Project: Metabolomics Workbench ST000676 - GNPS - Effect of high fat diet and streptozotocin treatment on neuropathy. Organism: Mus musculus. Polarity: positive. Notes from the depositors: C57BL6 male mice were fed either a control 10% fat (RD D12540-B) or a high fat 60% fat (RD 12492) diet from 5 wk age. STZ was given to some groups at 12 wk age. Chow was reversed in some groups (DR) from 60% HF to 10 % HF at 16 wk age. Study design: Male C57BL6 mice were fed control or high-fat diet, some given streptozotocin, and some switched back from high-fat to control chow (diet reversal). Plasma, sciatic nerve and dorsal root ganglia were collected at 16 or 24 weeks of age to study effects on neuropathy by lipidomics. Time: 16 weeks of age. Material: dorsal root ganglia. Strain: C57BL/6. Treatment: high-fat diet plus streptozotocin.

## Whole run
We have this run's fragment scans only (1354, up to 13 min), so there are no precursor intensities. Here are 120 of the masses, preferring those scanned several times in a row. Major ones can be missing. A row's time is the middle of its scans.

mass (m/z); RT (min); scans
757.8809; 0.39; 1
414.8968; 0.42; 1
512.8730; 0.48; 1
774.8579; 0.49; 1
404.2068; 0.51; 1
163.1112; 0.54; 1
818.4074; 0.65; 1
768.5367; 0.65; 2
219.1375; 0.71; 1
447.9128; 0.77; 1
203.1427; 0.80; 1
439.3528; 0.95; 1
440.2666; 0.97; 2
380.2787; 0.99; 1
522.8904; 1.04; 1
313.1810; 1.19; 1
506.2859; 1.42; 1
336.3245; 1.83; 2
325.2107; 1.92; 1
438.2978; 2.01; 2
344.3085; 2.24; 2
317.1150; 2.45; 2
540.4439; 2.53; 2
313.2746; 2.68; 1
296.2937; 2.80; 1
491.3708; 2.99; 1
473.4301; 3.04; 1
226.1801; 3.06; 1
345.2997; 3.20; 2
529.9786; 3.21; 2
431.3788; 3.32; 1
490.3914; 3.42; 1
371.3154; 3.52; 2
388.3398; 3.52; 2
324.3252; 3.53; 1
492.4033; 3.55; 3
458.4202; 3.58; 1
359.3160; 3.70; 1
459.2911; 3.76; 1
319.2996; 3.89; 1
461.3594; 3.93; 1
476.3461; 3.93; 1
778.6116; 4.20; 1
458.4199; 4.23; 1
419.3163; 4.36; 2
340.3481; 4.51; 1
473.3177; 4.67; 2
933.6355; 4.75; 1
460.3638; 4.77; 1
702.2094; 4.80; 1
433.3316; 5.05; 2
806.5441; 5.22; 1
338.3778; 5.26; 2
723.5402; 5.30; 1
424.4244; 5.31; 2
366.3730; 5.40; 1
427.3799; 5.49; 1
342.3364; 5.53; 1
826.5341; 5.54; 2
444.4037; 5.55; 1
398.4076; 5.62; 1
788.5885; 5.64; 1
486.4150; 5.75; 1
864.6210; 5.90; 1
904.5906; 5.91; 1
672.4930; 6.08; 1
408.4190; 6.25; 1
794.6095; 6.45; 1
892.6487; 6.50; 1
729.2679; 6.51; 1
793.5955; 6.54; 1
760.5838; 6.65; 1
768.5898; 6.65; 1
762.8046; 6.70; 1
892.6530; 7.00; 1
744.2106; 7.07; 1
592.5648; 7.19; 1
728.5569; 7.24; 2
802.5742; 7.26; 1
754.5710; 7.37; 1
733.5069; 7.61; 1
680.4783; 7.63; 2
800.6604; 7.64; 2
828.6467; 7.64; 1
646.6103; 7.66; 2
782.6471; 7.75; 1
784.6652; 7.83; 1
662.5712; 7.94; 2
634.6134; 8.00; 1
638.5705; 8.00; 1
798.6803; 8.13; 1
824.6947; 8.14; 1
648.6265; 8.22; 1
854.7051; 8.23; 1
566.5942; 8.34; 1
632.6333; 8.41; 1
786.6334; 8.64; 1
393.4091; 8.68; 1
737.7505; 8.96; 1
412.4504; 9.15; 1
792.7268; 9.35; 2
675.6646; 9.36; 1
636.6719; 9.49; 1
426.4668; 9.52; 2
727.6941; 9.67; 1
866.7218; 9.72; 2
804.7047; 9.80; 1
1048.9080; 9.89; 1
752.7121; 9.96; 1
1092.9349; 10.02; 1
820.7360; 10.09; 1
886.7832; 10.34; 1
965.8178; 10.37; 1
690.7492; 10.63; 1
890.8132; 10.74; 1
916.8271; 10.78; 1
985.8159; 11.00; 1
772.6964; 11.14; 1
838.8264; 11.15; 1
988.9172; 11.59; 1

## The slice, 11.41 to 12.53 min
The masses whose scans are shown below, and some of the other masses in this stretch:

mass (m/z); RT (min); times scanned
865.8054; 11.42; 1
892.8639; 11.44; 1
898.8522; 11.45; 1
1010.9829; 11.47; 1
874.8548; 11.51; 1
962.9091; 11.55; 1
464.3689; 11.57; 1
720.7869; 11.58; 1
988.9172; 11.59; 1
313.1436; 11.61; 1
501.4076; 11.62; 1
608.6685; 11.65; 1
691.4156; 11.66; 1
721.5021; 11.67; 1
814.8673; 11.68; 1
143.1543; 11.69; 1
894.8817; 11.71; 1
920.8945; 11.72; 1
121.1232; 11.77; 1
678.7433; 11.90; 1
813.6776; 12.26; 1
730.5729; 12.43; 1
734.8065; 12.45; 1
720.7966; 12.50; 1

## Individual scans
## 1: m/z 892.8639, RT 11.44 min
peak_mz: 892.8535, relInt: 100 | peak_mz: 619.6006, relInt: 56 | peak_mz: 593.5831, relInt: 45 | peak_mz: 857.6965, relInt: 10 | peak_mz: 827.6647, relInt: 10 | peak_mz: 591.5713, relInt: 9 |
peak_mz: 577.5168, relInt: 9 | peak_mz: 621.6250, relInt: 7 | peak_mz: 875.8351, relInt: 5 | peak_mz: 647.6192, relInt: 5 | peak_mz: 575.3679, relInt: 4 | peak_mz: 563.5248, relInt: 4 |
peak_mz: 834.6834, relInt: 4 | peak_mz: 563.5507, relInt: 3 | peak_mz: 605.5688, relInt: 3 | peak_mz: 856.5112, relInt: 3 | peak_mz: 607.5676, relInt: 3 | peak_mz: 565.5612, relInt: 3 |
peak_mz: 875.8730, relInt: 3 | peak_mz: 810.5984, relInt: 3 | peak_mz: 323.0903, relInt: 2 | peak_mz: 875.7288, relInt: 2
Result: The ion is C57H114NO5+. A better scan would help confirm this.

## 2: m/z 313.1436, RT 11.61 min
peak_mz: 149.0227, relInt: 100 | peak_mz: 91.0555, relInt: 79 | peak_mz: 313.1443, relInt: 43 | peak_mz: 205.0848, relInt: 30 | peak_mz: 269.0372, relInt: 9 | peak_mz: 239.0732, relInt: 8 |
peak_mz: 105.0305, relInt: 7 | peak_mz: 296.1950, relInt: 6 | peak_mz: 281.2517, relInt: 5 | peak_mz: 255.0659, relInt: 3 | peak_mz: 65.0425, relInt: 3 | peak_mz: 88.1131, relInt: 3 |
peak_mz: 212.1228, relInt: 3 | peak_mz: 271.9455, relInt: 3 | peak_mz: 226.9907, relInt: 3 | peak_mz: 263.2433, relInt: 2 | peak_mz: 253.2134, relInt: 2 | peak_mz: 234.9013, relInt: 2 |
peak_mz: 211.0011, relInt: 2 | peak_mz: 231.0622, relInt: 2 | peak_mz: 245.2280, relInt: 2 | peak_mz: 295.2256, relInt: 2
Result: Ion formula probably C19H21O4+. The call may need more than this one scan.
Fragment ions: m/z 313.1443 C19H21O4+ (precursor); m/z 205.0848 C12H13O3+; m/z 149.0227 C8H5O3+; m/z 91.0555 C7H7+
Chance of each structure for C19H20O4 [M+H]+: Benzyl butyl phthalate, CCCCOC(=O)c1ccccc1C(=O)OCc1ccccc1 55%; not listed 45%

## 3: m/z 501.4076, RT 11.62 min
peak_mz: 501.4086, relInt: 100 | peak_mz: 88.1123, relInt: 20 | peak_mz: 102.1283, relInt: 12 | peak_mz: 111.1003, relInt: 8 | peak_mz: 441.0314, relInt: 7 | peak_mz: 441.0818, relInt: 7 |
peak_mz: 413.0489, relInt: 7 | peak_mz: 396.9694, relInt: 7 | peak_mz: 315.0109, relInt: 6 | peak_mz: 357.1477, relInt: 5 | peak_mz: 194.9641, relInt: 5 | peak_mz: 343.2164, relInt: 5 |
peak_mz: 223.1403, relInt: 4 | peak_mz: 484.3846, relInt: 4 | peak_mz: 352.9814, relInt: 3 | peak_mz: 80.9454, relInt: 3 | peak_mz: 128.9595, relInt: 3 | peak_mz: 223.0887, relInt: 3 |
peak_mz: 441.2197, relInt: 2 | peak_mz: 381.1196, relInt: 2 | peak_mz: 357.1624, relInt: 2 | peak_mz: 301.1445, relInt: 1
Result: Neutral losses: NH3 to 484.3846. Small ions: 102.1283 C6H16N+, 88.1123 C5H14N+.

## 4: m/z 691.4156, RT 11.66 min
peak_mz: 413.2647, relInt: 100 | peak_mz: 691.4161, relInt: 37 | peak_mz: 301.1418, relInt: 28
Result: The ion is C40H60NaO8+. A better scan would help confirm this.
Fragment ions: m/z 691.4161 C40H60NaO8+ (precursor); m/z 413.2647 C24H38NaO4+

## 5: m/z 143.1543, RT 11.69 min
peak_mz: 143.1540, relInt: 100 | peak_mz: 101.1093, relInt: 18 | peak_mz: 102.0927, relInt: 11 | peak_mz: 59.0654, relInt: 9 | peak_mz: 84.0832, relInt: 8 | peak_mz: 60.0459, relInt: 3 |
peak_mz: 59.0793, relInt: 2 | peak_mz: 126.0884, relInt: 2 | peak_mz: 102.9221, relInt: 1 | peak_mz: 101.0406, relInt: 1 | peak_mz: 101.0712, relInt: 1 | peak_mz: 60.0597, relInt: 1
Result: Ion formula probably C8H19N2+. A better scan would help confirm this.

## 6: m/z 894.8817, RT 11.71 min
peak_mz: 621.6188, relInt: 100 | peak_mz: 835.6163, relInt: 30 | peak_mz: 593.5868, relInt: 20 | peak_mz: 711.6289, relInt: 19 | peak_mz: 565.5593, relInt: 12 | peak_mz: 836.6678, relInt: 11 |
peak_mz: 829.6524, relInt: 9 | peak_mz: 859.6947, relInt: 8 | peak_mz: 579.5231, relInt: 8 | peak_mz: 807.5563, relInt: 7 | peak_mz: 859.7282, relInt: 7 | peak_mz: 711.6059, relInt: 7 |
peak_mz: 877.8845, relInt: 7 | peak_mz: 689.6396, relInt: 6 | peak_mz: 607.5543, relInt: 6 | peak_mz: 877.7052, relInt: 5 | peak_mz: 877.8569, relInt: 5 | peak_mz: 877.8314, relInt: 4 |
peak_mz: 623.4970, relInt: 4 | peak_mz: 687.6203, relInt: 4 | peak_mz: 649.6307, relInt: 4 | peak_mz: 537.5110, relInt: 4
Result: Ion formula probably C57H116NO5+.
Fragment ions: m/z 877.8569 C57H113O5+; m/z 621.6188 C41H81O3+; m/z 593.5868 C39H77O3+; m/z 565.5593 C37H73O3+

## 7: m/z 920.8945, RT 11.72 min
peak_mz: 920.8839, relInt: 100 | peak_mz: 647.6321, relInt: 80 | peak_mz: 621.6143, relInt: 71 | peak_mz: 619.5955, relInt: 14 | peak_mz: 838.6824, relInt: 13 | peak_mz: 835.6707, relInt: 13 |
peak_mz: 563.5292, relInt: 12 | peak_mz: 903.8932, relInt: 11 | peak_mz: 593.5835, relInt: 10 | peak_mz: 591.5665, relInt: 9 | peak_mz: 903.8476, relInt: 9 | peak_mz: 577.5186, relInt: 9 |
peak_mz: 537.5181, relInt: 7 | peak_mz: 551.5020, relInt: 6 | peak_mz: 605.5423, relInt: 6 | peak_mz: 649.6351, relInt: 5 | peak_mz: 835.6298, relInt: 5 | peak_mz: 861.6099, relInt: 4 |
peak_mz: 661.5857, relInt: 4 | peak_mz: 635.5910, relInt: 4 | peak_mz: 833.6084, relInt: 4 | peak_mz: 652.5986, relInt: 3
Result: Ion formula probably C59H118NO5+.
Fragment ions: m/z 647.6321 C43H83O3+; m/z 621.6143 C41H81O3+; m/z 593.5835 C39H77O3+; m/z 551.5020 C35H67O4+

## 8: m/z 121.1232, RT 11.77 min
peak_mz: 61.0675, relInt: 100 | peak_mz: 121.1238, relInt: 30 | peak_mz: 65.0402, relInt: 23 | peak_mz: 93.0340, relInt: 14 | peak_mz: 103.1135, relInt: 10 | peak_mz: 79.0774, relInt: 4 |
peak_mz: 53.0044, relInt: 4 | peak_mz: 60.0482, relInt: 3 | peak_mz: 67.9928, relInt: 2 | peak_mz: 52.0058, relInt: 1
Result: Ion formula probably C6H17O2+. Some main peaks are unassigned, so the spectrum may be mixed.

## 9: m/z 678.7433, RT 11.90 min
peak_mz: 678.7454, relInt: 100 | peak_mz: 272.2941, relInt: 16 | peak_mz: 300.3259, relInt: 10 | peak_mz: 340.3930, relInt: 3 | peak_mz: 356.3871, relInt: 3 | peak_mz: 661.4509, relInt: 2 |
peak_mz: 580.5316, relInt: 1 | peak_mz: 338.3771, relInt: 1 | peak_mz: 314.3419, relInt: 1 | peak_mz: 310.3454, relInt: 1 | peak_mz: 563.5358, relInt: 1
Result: Formula candidates: C46H96NO+, score 0.15.

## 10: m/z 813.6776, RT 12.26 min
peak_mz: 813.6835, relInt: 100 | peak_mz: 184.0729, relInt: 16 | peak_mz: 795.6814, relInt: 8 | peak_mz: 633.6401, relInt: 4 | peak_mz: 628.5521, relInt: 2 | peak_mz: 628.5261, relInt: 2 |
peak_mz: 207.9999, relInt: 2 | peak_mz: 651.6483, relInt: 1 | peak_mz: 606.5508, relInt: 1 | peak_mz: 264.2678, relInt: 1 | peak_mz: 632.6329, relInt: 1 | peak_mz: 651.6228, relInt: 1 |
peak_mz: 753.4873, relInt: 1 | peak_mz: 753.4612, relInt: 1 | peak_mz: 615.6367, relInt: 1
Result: Tentatively the lipid SM 42:2;O2 (C47H93N2O6P, [M+H]+).
Fragment ions: m/z 813.6835 C47H94N2O6P+ (precursor); m/z 651.6483 C46H83O+; m/z 632.6329 C42H82NO2+; m/z 264.2678 C18H34N+; m/z 207.9999 C5H7NO6P+; m/z 184.0729 C5H15NO4P+

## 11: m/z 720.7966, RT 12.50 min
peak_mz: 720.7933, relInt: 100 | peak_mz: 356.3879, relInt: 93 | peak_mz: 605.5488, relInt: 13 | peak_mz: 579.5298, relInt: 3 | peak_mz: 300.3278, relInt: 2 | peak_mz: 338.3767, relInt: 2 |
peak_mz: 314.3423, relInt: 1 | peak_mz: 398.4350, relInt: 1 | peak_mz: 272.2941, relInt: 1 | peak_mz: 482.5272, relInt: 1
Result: Formula candidates: C49H102NO+, score 0.61.

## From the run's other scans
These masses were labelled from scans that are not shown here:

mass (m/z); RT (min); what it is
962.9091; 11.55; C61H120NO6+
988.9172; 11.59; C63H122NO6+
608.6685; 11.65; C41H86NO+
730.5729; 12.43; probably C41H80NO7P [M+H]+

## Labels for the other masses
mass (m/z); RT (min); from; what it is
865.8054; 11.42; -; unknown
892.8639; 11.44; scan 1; probably C57H114NO5+
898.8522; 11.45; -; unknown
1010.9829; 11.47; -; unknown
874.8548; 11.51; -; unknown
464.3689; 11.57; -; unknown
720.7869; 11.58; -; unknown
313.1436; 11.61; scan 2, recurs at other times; tentatively C19H21O4+ (perhaps background, or a peak's tail)
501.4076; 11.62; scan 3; unknown
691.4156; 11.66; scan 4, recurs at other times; probably C40H60NaO8+ (perhaps background, or a peak's tail)
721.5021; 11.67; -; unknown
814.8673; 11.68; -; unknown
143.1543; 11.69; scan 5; tentatively C8H19N2+
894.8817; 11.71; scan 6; tentatively C57H116NO5+
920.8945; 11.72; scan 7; tentatively C59H118NO5+
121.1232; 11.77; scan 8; tentatively C6H17O2+ (the spectrum may be mixed)
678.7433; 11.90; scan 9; unknown
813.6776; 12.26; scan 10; tentatively SM 42:2;O2, C47H93N2O6P [M+H]+
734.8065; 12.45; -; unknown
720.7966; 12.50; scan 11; unknown